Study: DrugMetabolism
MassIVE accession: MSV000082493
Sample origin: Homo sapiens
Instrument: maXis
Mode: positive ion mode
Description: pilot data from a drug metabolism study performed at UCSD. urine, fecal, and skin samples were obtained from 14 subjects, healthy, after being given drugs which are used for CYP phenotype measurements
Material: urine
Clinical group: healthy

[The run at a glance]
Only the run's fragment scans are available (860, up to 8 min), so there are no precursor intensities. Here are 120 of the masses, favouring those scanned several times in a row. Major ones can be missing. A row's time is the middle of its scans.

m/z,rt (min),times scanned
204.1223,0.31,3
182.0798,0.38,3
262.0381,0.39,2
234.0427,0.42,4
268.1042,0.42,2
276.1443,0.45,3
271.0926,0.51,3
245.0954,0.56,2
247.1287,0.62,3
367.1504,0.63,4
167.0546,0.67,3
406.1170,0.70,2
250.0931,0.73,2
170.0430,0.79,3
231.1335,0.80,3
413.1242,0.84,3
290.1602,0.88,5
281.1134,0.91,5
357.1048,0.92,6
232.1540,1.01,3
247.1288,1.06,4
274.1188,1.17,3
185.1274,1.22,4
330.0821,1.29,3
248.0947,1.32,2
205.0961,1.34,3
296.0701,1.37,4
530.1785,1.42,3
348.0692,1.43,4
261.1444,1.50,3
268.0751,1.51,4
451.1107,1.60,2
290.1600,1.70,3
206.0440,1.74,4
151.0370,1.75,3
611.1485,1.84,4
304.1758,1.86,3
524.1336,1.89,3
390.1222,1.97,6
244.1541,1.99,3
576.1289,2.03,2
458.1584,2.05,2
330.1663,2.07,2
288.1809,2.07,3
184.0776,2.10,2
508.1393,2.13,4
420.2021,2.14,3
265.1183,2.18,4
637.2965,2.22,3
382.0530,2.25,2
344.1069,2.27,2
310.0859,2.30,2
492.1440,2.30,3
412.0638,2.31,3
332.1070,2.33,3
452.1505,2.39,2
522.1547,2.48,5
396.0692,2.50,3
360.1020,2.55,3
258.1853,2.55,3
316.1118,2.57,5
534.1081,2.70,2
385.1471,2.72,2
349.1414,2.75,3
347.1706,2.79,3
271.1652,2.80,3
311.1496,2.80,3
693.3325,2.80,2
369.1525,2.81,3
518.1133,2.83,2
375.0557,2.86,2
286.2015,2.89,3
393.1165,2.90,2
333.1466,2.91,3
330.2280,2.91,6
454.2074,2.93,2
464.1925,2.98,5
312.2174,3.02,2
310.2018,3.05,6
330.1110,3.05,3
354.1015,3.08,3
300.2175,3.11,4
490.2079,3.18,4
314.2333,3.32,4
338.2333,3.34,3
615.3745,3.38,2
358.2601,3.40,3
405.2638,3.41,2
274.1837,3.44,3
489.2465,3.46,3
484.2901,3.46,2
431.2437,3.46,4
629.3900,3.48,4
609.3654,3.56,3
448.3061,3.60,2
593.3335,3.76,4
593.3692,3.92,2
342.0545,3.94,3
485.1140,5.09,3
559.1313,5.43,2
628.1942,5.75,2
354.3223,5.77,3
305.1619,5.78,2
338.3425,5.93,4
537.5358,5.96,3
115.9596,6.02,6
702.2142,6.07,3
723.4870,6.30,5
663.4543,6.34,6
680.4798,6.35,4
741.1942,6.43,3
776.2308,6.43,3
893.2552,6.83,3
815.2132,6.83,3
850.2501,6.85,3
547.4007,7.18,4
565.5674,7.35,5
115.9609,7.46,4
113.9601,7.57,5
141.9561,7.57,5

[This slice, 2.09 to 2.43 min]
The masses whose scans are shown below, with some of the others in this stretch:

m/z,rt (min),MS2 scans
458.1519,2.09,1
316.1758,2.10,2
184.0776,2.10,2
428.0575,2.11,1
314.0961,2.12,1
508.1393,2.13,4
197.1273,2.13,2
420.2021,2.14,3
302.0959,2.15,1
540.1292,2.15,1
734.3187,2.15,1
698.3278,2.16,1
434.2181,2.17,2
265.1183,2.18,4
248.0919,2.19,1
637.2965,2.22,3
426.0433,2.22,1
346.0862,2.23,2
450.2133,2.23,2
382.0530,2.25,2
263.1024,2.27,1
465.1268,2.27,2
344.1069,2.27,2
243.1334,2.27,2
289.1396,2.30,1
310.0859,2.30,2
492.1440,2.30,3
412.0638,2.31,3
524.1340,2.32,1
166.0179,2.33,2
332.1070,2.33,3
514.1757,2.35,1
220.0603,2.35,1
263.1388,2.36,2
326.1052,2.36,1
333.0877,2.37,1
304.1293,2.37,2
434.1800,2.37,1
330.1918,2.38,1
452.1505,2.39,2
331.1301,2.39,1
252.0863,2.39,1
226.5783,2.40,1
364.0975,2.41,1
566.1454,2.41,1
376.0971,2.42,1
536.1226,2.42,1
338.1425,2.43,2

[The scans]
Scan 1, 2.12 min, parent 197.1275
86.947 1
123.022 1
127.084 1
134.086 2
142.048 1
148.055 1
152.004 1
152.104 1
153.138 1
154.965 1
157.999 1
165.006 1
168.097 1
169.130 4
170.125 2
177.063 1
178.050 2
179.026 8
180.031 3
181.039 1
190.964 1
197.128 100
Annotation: Mass differences fit CO2 to 153.138. Fragments with one fitting formula: 153.138 C9H17N2+.

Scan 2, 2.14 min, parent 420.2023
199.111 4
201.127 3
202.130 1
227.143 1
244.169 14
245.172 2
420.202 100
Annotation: Tentatively O=C(O)C1OC(Oc2ccc3c(c2)C24CCCCC2C(C3)NCC4)C(O)C(O)C1O or a related isomer (C22H29NO7, [M+H]+). (p = 0.68).
Assigned peaks: 420.202 = C22H30NO7+ (precursor) | 244.169 = C16H22NO+ (loss of C6H8O6) | 227.143 = C16H19O+ (loss of C6H11NO6) | 201.127 = C14H17O+ | 199.111 = C14H15O+

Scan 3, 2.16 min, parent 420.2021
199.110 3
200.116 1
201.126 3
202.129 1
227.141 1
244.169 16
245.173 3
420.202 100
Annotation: Tentatively O=C(O)C1OC(Oc2ccc3c(c2)C24CCCCC2C(C3)NCC4)C(O)C(O)C1O or a related isomer (C22H29NO7, [M+H]+). (p = 0.68).
Assigned peaks: 420.202 = C22H30NO7+ (precursor) | 244.169 = C16H22NO+ (loss of C6H8O6) | 227.141 = C16H19O+ (loss of C6H11NO6) | 201.126 = C14H17O+ | 199.110 = C14H15O+

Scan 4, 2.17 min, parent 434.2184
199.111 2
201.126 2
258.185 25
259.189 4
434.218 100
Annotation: Tentatively dextrorphan O-glucuronide, CN1CCC23CCCCC2C1Cc1ccc(OC2OC(C(=O)O)C(O)C(O)C2O)cc13 or a related isomer (C23H31NO7, [M+H]+). (p = 0.68).
Assigned peaks: 434.218 = C23H32NO7+ (precursor) | 258.185 = C17H24NO+ (loss of C6H8O6) | 201.126 = C14H17O+ | 199.111 = C14H15O+

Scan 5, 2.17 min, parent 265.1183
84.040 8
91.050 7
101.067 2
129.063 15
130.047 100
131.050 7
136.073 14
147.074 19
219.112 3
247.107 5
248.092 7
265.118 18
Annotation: C13H16N2O4, seen as [M+H]+; assigned to Phenylacetylglutamine, NC(=O)CCC(NC(=O)Cc1ccccc1)C(=O)O. Some main peaks are unassigned, so the spectrum may be mixed.

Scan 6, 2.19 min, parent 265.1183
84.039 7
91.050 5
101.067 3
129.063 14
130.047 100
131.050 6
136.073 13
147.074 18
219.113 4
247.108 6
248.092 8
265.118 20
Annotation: The ion is C13H17N2O4+. Some main peaks are unassigned, so the spectrum may be mixed.

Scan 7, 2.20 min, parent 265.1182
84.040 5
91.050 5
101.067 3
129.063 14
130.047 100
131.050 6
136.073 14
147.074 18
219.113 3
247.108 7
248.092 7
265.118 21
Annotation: The ion is C13H17N2O4+. Some main peaks are unassigned, so the spectrum may be mixed.

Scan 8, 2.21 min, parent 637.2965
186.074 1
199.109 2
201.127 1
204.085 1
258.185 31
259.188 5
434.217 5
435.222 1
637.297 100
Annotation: Likely formula C31H44N2O12 ([M+H]+, ion C31H45N2O12+). (p = 0.99).
Assigned peaks: 637.297 = C31H45N2O12+ (precursor) | 434.217 = C23H32NO7+ | 258.185 = C17H24NO+ | 201.127 = C14H17O+ | 199.109 = C14H15O+

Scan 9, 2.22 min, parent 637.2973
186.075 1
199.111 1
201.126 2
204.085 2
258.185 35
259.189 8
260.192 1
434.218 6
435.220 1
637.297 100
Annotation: Likely formula C31H44N2O12 ([M+H]+, ion C31H45N2O12+). (p = 0.99). Class: Morphinans.
Assigned peaks: 637.297 = C31H45N2O12+ (precursor) | 434.218 = C23H32NO7+ | 258.185 = C17H24NO+ | 204.085 = C8H14NO5+ | 201.126 = C14H17O+ | 199.111 = C14H15O+

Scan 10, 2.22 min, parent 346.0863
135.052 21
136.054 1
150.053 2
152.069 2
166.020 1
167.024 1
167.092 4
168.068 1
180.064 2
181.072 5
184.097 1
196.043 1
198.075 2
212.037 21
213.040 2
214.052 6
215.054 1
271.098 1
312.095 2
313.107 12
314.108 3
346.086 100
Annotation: Likely formula C16H15N3O4S ([M+H]+, ion C16H16N3O4S+). (p = 0.96).
Chance of each structure for C16H15N3O4S [M+H]+: COc1c(C(=O)O)cnc(CSc2nc3ccc(O)cc3[nH]2)c1C (in silico): 19% | something else: 81%
Assigned peaks: 346.086 = C16H16N3O4S+ (precursor) | 312.095 = C16H14N3O4+ (loss of H2S) | 214.052 = C9H12NO3S+ (loss of C7H4N2O) | 212.037 = C9H10NO3S+ (loss of C7H6N2O) | 198.075 = C9H12NO4+ (loss of C7H4N2S) | 196.043 = C9H10NO2S+ (loss of C7H6N2O2) | 180.064 = C9H10NO3+ (loss of C7H6N2OS) | 152.069 = C8H10NO2+ (loss of C8H6N2O2S) | 150.053 = C8H8NO2+ (loss of C8H8N2O2S)

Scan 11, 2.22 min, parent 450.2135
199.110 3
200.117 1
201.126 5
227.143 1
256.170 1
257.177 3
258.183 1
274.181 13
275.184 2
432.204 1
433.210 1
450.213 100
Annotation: Likely formula C23H31NO8 ([M+H]+, ion C23H32NO8+). (p = 0.82).
Chance of each structure for C23H31NO8 [M+H]+: C[N+]1([O-])CCC23CCCCC2C1Cc1ccc(OC2OC(C(=O)O)C(O)C(O)C2O)cc13 (in silico): 11% | CN1CCC23CCCCC2C1C(O)c1ccc(OC2OC(C(=O)O)C(O)C(O)C2O)cc13: 11% | something else: 78%
Assigned peaks: 450.213 = C23H32NO8+ (precursor) | 274.181 = C17H24NO2+ (loss of C6H8O6) | 256.170 = C17H22NO+ (loss of C6H10O7) | 227.143 = C16H19O+ | 201.126 = C14H17O+ | 199.110 = C14H15O+

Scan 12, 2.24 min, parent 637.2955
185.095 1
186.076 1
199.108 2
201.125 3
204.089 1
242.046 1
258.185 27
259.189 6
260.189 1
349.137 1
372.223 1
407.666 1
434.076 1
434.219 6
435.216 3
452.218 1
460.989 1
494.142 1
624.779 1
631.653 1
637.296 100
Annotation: Likely formula C31H44N2O12 ([M+H]+, ion C31H45N2O12+). (p = 0.96).
Assigned peaks: 637.296 = C31H45N2O12+ (precursor) | 435.216 = C15H35N2O12+ | 258.185 = C17H24NO+ | 201.125 = C14H17O+ | 199.108 = C9H15N2O3+

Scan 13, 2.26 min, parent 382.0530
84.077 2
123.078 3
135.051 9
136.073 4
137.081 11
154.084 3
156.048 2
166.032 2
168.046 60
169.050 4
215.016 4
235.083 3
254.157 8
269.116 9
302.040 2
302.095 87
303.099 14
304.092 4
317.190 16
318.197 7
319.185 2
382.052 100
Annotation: Likely formula C15H15N3O5S2 ([M+H]+, ion C15H16N3O5S2+). (p = 0.80).
Chance of each structure for C15H15N3O5S2 [M+H]+: COc1ccnc(CSc2nc3c(OS(=O)(=O)O)cccc3[nH]2)c1C (in silico): 15% | COc1ccnc(CSc2nc3ccc(OS(=O)(=O)O)cc3[nH]2)c1C (in silico): 4% | something else: 81%
Assigned peaks: 382.052 = C15H16N3O5S2+ (precursor) | 304.092 = C14H14N3O5+ (loss of CH2S2) | 302.095 = C15H16N3O2S+ (loss of SO3) | 168.046 = C8H10NOS+

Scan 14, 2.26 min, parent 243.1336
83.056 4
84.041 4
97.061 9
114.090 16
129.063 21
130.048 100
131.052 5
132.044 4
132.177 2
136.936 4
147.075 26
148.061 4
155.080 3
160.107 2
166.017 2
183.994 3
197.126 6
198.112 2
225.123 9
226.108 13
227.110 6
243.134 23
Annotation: Likely formula C11H18N2O4 ([M+H]+, ion C11H19N2O4+). Some main peaks are unassigned, so the spectrum may be mixed.

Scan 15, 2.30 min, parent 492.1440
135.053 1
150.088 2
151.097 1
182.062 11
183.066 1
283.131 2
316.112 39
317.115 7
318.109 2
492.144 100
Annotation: Tentative composition C22H26N3O8S+. (p = 0.70).
Chance of each structure for C22H25N3O8S [M+H]+: COc1c(C)cnc(CSc2nc3ccc(OC4OC(C(=O)O)C(O)C(O)C4O)cc3[nH]2)c1C (in silico): 17% | something else: 83%
Assigned peaks: 492.144 = C22H26N3O8S+ (precursor) | 182.062 = C9H12NOS+

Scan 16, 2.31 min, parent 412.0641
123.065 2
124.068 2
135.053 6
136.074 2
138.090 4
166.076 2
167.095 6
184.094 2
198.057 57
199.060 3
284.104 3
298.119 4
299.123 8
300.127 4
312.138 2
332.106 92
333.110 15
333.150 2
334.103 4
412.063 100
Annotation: Tentative composition C16H18N3O6S2+. This scan alone may not settle the call. (p = 0.72).
Chance of each structure for C16H17N3O6S2 [M+H]+: COc1c(C)cnc(CS(=O)c2nc3ccc(OS(=O)(=O)O)cc3[nH]2)c1C (in silico): 12% | something else: 88%
Assigned peaks: 412.063 = C16H18N3O6S2+ (precursor) | 334.103 = C15H16N3O6+ (loss of CH2S2) | 332.106 = C16H18N3O3S+ (loss of SO3) | 298.119 = C16H16N3O3+ (loss of H2O3S2) | 198.057 = C9H12NO2S+ | 138.090 = C8H12NO+ | 135.053 = C7H7N2O+

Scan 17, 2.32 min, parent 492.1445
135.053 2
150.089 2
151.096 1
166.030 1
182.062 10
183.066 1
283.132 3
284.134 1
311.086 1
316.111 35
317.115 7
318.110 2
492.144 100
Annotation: Tentative composition C22H26N3O8S+. (p = 0.70).
Chance of each structure for C22H25N3O8S [M+H]+: COc1c(C)cnc(CSc2nc3ccc(OC4OC(C(=O)O)C(O)C(O)C4O)cc3[nH]2)c1C (in silico): 17% | something else: 83%
Assigned peaks: 492.144 = C22H26N3O8S+ (precursor) | 182.062 = C9H12NOS+

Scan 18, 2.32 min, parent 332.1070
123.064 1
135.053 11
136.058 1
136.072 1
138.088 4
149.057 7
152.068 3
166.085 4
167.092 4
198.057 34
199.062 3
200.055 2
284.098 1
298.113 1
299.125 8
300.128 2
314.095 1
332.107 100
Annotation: Likely formula C16H17N3O3S ([M+H]+, ion C16H18N3O3S+). (p = 0.98).
Chance of each structure for C16H17N3O3S [M+H]+: COc1c(CO)cnc(CSc2nc3ccc(O)cc3[nH]2)c1C (in silico): 15% | COc1c(C)cnc(CSc2nc3ccc(O)cc3[nH]2)c1OC: 8% | something else: 77%
Assigned peaks: 332.107 = C16H18N3O3S+ (precursor) | 198.057 = C9H12NO2S+ (loss of C7H6N2O) | 166.085 = C9H12NO2+ (loss of C7H6N2OS)

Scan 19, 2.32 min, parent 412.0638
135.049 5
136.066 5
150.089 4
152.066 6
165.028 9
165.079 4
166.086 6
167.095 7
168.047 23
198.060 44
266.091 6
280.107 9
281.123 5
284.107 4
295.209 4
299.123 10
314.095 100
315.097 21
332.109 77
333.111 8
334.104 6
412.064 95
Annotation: Tentative composition C16H18N3O6S2+. This scan alone may not settle the call.

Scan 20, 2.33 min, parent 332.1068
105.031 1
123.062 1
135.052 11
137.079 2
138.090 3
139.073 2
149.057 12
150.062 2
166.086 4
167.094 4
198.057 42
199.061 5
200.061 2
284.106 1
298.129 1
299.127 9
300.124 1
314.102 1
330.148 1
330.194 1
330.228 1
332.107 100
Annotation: Likely formula C16H17N3O3S ([M+H]+, ion C16H18N3O3S+). (p = 0.95).
Chance of each structure for C16H17N3O3S [M+H]+: COc1c(CO)cnc(CSc2nc3ccc(O)cc3[nH]2)c1C (in silico): 15% | COc1c(C)cnc(CSc2nc3ccc(O)cc3[nH]2)c1OC: 8% | something else: 77%
Assigned peaks: 332.107 = C16H18N3O3S+ (precursor) | 198.057 = C9H12NO2S+ (loss of C7H6N2O) | 166.086 = C9H12NO2+ (loss of C7H6N2OS) | 138.090 = C8H12NO+ (loss of C8H6N2O2S)

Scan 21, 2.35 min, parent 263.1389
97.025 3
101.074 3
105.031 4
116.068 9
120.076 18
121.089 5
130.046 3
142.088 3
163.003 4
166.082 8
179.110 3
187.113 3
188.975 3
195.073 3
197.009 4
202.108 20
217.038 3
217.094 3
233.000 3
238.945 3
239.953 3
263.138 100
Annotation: Tentative composition C14H19N2O3+.

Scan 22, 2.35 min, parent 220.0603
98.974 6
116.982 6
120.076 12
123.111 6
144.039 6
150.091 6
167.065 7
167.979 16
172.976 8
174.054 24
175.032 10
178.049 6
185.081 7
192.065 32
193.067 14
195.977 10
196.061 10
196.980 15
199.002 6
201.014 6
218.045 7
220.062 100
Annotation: Tentative composition C11H10NO4+.

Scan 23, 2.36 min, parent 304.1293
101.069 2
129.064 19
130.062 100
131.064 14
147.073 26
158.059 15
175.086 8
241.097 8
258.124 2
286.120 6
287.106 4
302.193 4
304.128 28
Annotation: Tentatively indol-3-ylacetylglutamine, NC(=O)CCC(NC(=O)Cc1c[nH]c2ccccc12)C(=O)O (C15H17N3O4, [M+H]+). (p = 0.66). Class: Carboxylic acids and derivatives.
Chance of each structure for C15H17N3O4 [M+H]+: indol-3-ylacetylglutamine, NC(=O)CCC(NC(=O)Cc1c[nH]c2ccccc12)C(=O)O: 66% | NC(=O)CCC(NC(=O)Cc1cc2ccccc2[nH]1)C(=O)O: 5% | something else: 29%
Assigned peaks: 304.128 = C15H18N3O4+ (precursor) | 241.097 = C14H13N2O2+ (loss of CH5NO2) | 175.086 = C10H11N2O+ (loss of C5H7NO3) | 158.059 = C10H8NO+ (loss of C5H10N2O3)

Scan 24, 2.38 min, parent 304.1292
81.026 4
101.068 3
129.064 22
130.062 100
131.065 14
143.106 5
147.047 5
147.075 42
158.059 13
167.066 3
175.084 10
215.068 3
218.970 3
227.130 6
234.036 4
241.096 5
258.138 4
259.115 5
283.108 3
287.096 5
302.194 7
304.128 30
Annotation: Tentatively indol-3-ylacetylglutamine, NC(=O)CCC(NC(=O)Cc1c[nH]c2ccccc12)C(=O)O (C15H17N3O4, [M+H]+). (p = 0.62). Class: Carboxylic acids and derivatives.
Chance of each structure for C15H17N3O4 [M+H]+: indol-3-ylacetylglutamine, NC(=O)CCC(NC(=O)Cc1c[nH]c2ccccc12)C(=O)O: 62% | NC(=O)CCC(NC(=O)Cc1cc2ccccc2[nH]1)C(=O)O: 5% | something else: 33%
Assigned peaks: 304.128 = C15H18N3O4+ (precursor) | 241.096 = C14H13N2O2+ (loss of CH5NO2) | 175.084 = C10H11N2O+ (loss of C5H7NO3) | 158.059 = C10H8NO+ (loss of C5H10N2O3) | 147.075 = C5H11N2O3+ (loss of C10H7NO)

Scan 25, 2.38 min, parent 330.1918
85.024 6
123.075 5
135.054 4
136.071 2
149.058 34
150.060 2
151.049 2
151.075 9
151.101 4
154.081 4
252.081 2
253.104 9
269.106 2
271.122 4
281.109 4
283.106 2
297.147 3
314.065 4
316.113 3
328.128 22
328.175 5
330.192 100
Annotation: Tentative composition C16H28NO6+. This ion alone may not settle the call.

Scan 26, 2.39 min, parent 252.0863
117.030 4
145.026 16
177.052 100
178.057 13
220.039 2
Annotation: Tentative composition C12H14NO5+. The call may need more than this one scan. (p = 0.58).
Assigned peaks: 177.052 = C10H9O3+ (loss of C2H5NO2)

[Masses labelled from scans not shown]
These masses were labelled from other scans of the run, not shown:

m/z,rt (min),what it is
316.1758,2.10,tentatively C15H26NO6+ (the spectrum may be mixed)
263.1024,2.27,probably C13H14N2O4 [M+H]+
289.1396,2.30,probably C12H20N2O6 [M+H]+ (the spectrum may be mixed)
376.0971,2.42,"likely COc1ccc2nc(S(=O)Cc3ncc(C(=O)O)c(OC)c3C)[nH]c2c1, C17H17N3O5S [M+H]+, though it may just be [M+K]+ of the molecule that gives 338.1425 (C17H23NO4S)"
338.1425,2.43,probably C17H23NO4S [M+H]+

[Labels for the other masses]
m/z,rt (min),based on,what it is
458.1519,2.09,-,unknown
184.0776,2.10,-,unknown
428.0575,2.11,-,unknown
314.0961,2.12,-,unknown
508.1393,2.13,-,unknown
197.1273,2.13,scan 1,unknown
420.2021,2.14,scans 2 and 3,"tentatively O=C(O)C1OC(Oc2ccc3c(c2)C24CCCCC2C(C3)NCC4)C(O)C(O)C1O or an isomer, C22H29NO7 [M+H]+"
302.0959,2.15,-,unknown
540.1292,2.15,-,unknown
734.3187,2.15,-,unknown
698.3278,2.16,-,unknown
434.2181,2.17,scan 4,"tentatively dextrorphan O-glucuronide or an isomer, C23H31NO7 [M+H]+"
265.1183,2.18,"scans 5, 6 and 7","likely Phenylacetylglutamine, C13H16N2O4 [M+H]+ (the spectrum may be mixed)"
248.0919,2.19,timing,probably [M+H-NH3]+ of the molecule that gives 265.1183 (likely Phenylacetylglutamine)
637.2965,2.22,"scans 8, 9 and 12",probably C31H44N2O12 [M+H]+
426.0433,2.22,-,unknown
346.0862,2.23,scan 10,probably C16H15N3O4S [M+H]+
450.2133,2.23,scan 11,probably C23H31NO8 [M+H]+
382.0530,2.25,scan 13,probably C15H15N3O5S2 [M+H]+
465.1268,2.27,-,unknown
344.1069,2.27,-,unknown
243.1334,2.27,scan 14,probably C11H18N2O4 [M+H]+ (the spectrum may be mixed)
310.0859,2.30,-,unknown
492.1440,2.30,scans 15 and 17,tentatively C22H26N3O8S+
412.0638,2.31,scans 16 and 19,tentatively C16H18N3O6S2+
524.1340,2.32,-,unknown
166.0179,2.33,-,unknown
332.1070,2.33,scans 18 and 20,probably C16H17N3O3S [M+H]+
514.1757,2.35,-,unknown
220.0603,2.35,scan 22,tentatively C11H10NO4+
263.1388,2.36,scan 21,tentatively C14H19N2O3+
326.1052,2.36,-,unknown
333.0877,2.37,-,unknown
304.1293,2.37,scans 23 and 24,"tentatively indol-3-ylacetylglutamine, C15H17N3O4 [M+H]+"
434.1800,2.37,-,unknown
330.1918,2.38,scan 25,tentatively C16H28NO6+
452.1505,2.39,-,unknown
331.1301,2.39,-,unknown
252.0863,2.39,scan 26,tentatively C12H14NO5+
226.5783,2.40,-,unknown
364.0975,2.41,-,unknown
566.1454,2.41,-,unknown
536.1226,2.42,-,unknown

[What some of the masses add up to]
- At 2.18 min, 2 masses probably come from one molecule, likely Phenylacetylglutamine (C13H16N2O4): 265.1183 [M+H]+ and 248.0919 [M+H-NH3]+.